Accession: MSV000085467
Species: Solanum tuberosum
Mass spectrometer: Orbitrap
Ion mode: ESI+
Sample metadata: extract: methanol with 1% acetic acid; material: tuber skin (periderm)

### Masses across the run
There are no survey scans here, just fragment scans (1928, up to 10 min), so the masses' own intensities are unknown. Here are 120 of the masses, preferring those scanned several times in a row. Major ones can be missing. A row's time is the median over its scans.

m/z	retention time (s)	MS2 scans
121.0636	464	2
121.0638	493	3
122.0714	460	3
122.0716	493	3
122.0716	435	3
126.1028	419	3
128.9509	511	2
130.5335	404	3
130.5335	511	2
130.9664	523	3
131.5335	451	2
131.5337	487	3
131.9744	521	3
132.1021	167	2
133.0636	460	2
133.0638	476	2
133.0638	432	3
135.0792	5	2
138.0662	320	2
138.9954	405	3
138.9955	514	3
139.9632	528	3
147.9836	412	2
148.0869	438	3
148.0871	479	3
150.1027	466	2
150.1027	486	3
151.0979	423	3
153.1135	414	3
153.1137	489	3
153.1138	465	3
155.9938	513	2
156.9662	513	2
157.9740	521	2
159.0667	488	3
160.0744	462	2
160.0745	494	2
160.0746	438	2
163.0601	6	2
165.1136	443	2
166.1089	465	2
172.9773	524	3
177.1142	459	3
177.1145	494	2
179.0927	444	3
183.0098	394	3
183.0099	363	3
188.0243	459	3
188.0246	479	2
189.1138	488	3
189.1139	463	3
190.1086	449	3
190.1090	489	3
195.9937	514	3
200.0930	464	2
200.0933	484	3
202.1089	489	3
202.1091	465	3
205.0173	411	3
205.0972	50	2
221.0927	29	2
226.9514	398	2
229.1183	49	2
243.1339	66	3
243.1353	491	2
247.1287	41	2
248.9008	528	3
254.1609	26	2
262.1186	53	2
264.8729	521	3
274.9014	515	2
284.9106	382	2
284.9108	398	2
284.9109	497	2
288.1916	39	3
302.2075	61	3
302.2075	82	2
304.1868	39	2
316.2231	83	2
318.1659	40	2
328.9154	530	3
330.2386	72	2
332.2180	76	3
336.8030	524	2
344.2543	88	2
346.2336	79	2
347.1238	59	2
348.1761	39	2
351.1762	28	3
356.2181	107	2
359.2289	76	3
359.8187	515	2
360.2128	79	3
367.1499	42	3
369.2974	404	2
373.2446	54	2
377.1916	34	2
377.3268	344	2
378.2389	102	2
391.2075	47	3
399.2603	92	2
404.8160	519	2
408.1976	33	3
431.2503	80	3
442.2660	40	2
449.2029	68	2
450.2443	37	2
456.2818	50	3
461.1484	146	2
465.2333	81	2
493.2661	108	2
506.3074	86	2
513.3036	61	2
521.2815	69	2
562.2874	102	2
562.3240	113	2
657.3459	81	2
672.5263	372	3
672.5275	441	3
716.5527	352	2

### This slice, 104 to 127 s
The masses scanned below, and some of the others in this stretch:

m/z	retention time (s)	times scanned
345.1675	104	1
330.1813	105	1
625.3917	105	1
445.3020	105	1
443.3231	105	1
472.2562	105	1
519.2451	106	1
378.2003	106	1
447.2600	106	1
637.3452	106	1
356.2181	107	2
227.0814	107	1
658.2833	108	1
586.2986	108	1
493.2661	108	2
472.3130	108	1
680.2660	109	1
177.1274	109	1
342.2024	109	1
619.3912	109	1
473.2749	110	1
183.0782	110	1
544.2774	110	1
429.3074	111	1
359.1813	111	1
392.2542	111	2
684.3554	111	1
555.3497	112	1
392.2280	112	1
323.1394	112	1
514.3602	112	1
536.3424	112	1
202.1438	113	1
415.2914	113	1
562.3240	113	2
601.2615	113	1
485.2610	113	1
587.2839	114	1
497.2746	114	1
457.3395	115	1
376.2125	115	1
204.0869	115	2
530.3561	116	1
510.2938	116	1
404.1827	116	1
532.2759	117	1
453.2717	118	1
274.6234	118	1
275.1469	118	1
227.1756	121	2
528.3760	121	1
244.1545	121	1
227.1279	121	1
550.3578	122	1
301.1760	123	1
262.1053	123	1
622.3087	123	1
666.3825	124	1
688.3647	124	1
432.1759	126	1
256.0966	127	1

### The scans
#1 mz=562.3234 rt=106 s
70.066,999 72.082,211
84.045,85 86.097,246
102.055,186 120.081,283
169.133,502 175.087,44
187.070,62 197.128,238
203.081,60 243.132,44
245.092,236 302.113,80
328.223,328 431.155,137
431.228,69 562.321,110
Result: Tentative composition C28H44N5O7+. (p = 0.51)

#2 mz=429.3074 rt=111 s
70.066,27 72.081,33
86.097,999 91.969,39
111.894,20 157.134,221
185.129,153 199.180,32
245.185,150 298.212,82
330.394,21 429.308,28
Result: C21H41N4O5+; most likely C21H40N4O5 as [M+H]+. No structure assigned. (p = 0.98) Class: Polypeptides.

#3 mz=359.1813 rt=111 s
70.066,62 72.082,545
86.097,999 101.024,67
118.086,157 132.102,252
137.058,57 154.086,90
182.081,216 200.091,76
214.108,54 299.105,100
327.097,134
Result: C16H27N2O7+; most likely C16H26N2O7 as [M+H]+. No structure assigned. (p = 0.99) Class: Carboxylic acids and derivatives.

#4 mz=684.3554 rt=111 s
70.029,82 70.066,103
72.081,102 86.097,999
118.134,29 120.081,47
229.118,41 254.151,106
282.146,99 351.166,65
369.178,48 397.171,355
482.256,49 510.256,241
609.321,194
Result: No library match. No formula scored well. By mass alone: 86.097 C5H12N+, 70.029 C3H4NO+. Commonly read as 86.097 (leucine or isoleucine immonium), though other structures fit.

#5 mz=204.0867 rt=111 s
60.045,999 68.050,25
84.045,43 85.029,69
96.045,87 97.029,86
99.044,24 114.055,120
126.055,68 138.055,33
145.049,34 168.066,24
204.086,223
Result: Composition C8H14NO5+; not identified further. (p = 1.00) Class: Organooxygen compounds.

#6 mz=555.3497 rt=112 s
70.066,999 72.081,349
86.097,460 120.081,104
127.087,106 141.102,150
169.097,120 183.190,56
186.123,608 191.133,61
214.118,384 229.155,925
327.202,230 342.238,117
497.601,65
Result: C26H47N6O7+; most likely C26H46N6O7 as [M+H]+. No structure assigned. (p = 0.97)

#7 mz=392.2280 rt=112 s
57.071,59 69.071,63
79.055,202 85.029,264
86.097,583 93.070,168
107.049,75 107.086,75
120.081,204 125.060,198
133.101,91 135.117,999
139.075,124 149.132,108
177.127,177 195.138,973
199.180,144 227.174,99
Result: Composition C18H34NO8+; not identified further. (p = 1.00) Class: Fatty Acyls.

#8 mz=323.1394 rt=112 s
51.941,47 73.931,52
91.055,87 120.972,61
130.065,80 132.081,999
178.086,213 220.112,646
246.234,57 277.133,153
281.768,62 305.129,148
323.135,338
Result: C19H19N2O3+; most likely C19H18N2O3 as [M+H]+. No structure assigned. (p = 0.90).
Ranked candidates for C19H18N2O3 [M+H]+: O=C(CNC(Cc1ccccc1)C(=O)O)c1c[nH]c2ccccc12 (in silico) (19%); not listed (81%)

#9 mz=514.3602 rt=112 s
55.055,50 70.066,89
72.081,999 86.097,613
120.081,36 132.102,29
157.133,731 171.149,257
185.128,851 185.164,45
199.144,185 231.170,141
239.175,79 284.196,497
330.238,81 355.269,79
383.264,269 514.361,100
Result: C25H48N5O6+; most likely C25H47N5O6 as [M+H]+. No structure assigned. (p = 1.00)

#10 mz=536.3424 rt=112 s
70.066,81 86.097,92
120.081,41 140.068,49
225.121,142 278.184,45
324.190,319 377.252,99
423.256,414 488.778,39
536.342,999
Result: Comes out with scan 9, and together they fit one molecule, C25H47N5O6, as [M+H]+ there and [M+Na]+ here. So this ion is probably C25H47N5NaO6+.

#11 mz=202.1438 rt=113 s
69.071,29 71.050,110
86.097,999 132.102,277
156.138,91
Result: C10H20NO3+; most likely C10H19NO3 as [M+H]+. No structure assigned. (p = 1.00) Class: Carboxylic acids and derivatives.

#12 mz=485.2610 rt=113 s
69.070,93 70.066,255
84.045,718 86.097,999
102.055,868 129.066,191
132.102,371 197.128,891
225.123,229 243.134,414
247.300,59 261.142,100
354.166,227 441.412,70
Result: C22H37N4O8+; most likely C22H36N4O8 as [M+H]+. No structure assigned. (p = 0.91) Class: Polypeptides.

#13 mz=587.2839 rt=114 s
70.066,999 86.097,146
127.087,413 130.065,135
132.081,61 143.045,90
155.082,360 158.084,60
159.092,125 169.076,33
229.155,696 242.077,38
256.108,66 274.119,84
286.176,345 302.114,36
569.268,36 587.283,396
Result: C28H39N6O8+; most likely C28H38N6O8 as [M+H]+. No structure assigned. (p = 1.00). Class: Polypeptides.
Ranked candidates for C28H38N6O8 [M+H]+: CCC(C)C(NC(=O)C1CCCN1C(=O)CNC(=O)C(Cc1c[nH]c2ccccc12)NC(=O)C(N)CC(=O)O)C(=O)O (in silico) (9%); CC(C)CC(NC(=O)C1CCCN1C(=O)CNC(=O)C(Cc1c[nH]c2ccccc12)NC(=O)C(N)CC(=O)O)C(=O)O (in silico) (5%); not listed (86%)

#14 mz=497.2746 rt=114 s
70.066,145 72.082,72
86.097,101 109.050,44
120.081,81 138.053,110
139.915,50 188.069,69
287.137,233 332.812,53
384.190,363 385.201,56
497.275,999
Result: C25H38N4NaO5+; most likely C25H38N4O5 as [M+Na]+. No structure assigned. (p = 0.95). Class: Polypeptides.
Ranked candidates for C25H38N4O5 [M+Na]+: CCC(C)C(NC(=O)C1CCCN1C(=O)C(Cc1ccccc1)NC(=O)C(N)C(C)C)C(=O)O (in silico) (7%); CC(C)CC(NC(=O)C1CCCN1C(=O)C(Cc1ccccc1)NC(=O)C(N)C(C)C)C(=O)O (in silico) (6%); not listed (87%)

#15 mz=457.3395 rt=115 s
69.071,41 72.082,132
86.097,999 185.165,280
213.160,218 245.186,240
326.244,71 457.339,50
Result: C23H45N4O5+; most likely C23H44N4O5 as [M+H]+. No structure assigned. (p = 0.99)

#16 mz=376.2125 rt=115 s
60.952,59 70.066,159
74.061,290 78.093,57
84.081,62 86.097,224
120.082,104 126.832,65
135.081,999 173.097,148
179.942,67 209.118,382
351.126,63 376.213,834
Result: Tentatively CC(C)(c1ccc(OCC(O)CN)cc1)c1ccc(OCC(O)CO)cc1 or a related isomer (C21H29NO5, [M+H]+). (p = 0.52). Class: Benzene and substituted derivatives.
Ranked candidates: CC(C)(c1ccc(OCC(O)CN)cc1)c1ccc(OCC(O)CO)cc1 as [M+H]+ (41%); Bisphenol A (2,3-dihydroxypropyl) glycidyl ether, CC(C)(c1ccc(OCC(O)CO)cc1)c1ccc(OCC2CO2)cc1 as [M+NH4]+ (9%); not listed (50%)

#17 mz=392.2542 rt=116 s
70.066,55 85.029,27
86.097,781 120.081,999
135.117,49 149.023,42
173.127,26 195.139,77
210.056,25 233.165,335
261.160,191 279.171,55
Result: C21H34N3O4+; most likely C21H33N3O4 as [M+H]+. No structure assigned. (p = 0.98).
Ranked candidates for C21H33N3O4 [M+H]+: Ile-Phe-Ile, CCC(C)C(N)C(=O)NC(Cc1ccccc1)C(=O)NC(C(=O)O)C(C)CC (9%); Leu-Phe-Ile, CCC(C)C(NC(=O)C(Cc1ccccc1)NC(=O)C(N)CC(C)C)C(=O)O (7%); Leu-Phe-Leu, CC(C)CC(N)C(=O)NC(Cc1ccccc1)C(=O)NC(CC(C)C)C(=O)O (5%); Ile-Phe-Leu, CCC(C)C(N)C(=O)NC(Cc1ccccc1)C(=O)NC(CC(C)C)C(=O)O (3%); not listed (76%)

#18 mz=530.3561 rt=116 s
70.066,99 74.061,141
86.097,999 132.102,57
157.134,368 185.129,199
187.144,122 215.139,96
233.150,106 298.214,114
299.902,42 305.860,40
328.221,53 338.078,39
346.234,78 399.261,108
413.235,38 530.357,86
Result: C25H48N5O7+; most likely C25H47N5O7 as [M+H]+. No structure assigned. (p = 0.88) Class: Carboxylic acids and derivatives.

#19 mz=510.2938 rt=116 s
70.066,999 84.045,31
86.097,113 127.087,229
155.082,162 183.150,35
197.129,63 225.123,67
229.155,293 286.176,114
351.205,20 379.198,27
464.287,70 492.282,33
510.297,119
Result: C24H40N5O7+; most likely C24H39N5O7 as [M+H]+. No structure assigned. (p = 0.99) Class: Polypeptides.

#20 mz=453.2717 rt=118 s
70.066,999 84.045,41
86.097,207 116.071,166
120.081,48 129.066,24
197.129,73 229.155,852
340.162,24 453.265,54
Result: Composition C22H37N4O6+; not identified further. (p = 1.00)

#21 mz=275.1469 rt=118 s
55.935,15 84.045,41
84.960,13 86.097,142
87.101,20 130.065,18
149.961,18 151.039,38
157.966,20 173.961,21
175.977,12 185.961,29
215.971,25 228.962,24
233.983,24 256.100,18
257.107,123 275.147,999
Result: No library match. No formula scored well. By mass alone: 84.045 C4H6NO+. Commonly read as 84.045 (glutamate or glutamine fragment), though other structures fit.

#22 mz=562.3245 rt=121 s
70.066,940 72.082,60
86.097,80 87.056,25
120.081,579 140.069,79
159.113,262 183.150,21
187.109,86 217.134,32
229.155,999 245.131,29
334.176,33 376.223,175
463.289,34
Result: C28H44N5O7+; most likely C28H43N5O7 as [M+H]+. No structure assigned. (p = 0.99) Class: Polypeptides.

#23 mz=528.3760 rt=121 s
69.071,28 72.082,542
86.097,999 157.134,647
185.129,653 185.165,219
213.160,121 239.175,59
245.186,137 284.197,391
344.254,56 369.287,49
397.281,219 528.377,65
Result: C26H50N5O6+; most likely C26H49N5O6 as [M+H]+. No structure assigned. (p = 1.00) Class: Carboxylic acids and derivatives.

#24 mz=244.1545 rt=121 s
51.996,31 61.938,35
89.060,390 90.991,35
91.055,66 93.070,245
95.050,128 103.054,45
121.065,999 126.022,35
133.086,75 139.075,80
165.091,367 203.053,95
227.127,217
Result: Likely 2-[2-(2-phenoxyethoxy)ethoxy]ethanol, OCCOCCOCCOc1ccccc1 (C12H18O4, [M+NH4]+). (p = 0.73). Class: Phenol ethers.
Ranked candidates for C12H18O4 [M+NH4]+: 2-[2-(2-phenoxyethoxy)ethoxy]ethanol, OCCOCCOCCOc1ccccc1 (73%); not listed (27%)

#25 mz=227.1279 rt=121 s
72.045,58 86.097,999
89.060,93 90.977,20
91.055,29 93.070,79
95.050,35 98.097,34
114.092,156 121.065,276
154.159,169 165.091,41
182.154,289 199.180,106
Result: Elutes with scan 24, and the two masses fit one molecule, C12H18O4, as [M+NH4]+ there and [M+H]+ here. Without that clue: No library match. No formula scored well. By mass alone: 121.065 C8H9O+, 93.070 C7H9+, 89.060 C4H9O2+, 86.097 C5H12N+. Commonly read as 86.097 (leucine or isoleucine immonium), though other structures fit.

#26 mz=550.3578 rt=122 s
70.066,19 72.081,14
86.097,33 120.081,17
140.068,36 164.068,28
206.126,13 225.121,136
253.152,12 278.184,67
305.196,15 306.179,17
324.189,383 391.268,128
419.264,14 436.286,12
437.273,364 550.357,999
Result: Comes out with scan 23, and the two masses fit one molecule, C26H49N5O6, as [M+H]+ there and [M+Na]+ here. That would make the ion C26H49N5NaO6+.

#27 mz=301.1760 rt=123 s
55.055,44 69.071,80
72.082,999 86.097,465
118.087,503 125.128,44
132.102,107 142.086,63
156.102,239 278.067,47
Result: C14H25N2O5+; most likely C14H24N2O5 as [M+H]+. No structure assigned. (p = 0.96) Class: Carboxylic acids and derivatives.

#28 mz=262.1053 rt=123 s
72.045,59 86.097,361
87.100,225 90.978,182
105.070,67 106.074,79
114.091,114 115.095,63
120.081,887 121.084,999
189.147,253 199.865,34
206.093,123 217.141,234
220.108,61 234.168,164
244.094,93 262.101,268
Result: C12H17NNaO4+; most likely C12H17NO4 as [M+Na]+. No structure assigned.

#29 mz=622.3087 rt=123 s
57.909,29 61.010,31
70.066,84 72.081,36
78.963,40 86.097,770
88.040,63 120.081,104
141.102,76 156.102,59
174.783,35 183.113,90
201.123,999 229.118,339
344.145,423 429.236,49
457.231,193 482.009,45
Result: C29H44N5O10+; most likely C29H43N5O10 as [M+H]+. No structure assigned. (p = 0.97)

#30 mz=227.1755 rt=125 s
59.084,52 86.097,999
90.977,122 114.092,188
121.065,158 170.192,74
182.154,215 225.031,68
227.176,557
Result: C12H23N2O2+; most likely C12H22N2O2 as [M+H]+. No structure assigned. (p = 0.93). Class: Carboxylic acids and derivatives.
Ranked candidates for C12H22N2O2 [M+H]+: Cyclo(L-leucyl-leucyl), CC(C)CC1NC(=O)C(CC(C)C)NC1=O (33%); Cyclo-(Leu-Ile), CCC(C)C1N=C(O)C(CC(C)C)N=C1O (10%); cyclo(L-isoleucyl-isoleucyl), CCC(C)C1NC(=O)C(C(C)CC)NC1=O (6%); not listed (51%)

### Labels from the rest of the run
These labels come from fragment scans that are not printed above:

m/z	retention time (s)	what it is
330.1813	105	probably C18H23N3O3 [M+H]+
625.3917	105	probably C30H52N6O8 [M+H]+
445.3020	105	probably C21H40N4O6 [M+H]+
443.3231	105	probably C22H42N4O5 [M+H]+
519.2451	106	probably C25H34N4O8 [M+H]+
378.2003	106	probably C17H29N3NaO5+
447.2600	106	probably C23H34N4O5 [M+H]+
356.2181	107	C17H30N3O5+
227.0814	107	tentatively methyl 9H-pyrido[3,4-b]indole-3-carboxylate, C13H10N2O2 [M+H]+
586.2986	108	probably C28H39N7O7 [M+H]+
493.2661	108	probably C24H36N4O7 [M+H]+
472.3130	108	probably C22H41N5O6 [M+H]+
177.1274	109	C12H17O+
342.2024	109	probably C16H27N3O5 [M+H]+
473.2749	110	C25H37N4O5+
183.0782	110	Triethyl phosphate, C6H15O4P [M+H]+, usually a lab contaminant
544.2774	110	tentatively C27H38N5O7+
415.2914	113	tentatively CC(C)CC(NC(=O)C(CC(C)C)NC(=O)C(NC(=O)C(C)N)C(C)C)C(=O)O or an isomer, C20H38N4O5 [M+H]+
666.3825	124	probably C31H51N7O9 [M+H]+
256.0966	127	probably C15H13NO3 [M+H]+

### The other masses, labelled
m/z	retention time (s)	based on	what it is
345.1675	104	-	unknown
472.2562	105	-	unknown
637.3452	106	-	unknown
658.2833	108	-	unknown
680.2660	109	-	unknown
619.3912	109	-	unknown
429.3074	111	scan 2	probably C21H40N4O5 [M+H]+
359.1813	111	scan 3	probably C16H26N2O7 [M+H]+
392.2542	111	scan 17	probably C21H33N3O4 [M+H]+
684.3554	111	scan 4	unknown
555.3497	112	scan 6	probably C26H46N6O7 [M+H]+
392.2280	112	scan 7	C18H34NO8+
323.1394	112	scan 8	probably C19H18N2O3 [M+H]+
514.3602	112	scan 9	probably C25H47N5O6 [M+H]+
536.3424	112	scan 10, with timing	probably [M+Na]+ of the molecule that gives 514.3602 (C25H47N5O6)
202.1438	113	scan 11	probably C10H19NO3 [M+H]+
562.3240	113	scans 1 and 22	probably C28H43N5O7 [M+H]+
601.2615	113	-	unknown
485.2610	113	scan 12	probably C22H36N4O8 [M+H]+
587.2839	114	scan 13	probably C28H38N6O8 [M+H]+
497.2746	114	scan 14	probably C25H38N4O5 [M+Na]+
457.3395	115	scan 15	probably C23H44N4O5 [M+H]+
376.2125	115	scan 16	tentatively CC(C)(c1ccc(OCC(O)CN)cc1)c1ccc(OCC(O)CO)cc1 or an isomer, C21H29NO5 [M+H]+, usually a lab contaminant
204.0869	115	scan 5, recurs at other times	C8H14NO5+ (perhaps background, or a peak's tail)
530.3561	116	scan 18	probably C25H47N5O7 [M+H]+
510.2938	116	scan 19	probably C24H39N5O7 [M+H]+
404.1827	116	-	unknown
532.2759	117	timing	probably [M+Na]+ of the molecule that gives 510.2938 (C24H39N5O7)
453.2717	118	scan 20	C22H37N4O6+
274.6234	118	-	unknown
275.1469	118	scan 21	unknown
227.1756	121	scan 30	probably C12H22N2O2 [M+H]+
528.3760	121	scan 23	probably C26H49N5O6 [M+H]+
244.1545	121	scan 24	likely 2-[2-(2-phenoxyethoxy)ethoxy]ethanol, C12H18O4 [M+NH4]+, usually a lab contaminant
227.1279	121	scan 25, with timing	probably [M+H]+ of the molecule that gives 244.1545 (likely 2-[2-(2-phenoxyethoxy)ethoxy]ethanol), usually a lab contaminant
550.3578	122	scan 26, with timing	probably [M+Na]+ of the molecule that gives 528.3760 (C26H49N5O6)
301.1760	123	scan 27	probably C14H24N2O5 [M+H]+
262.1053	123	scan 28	probably C12H17NO4 [M+Na]+
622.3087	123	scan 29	probably C29H43N5O10 [M+H]+
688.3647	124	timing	probably [M+Na]+ of the molecule that gives 666.3825 (C31H51N7O9)
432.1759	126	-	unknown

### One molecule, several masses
- At 112 s, 2 masses probably come from one molecule, C25H47N5O6: 514.3602 [M+H]+ and 536.3424 [M+Na]+.
- At 116 s, 2 masses probably come from one molecule, C24H39N5O7: 510.2938 [M+H]+ and 532.2759 [M+Na]+.
- At 121 s, 2 masses probably come from one molecule, C26H49N5O6: 528.3760 [M+H]+ and 550.3578 [M+Na]+.
- At 121 s, 2 masses probably come from one molecule, likely 2-[2-(2-phenoxyethoxy)ethoxy]ethanol (C12H18O4), usually a lab contaminant: 244.1545 [M+NH4]+ and 227.1279 [M+H]+.
- At 124 s, 2 masses probably come from one molecule, C31H51N7O9: 666.3825 [M+H]+ and 688.3647 [M+Na]+.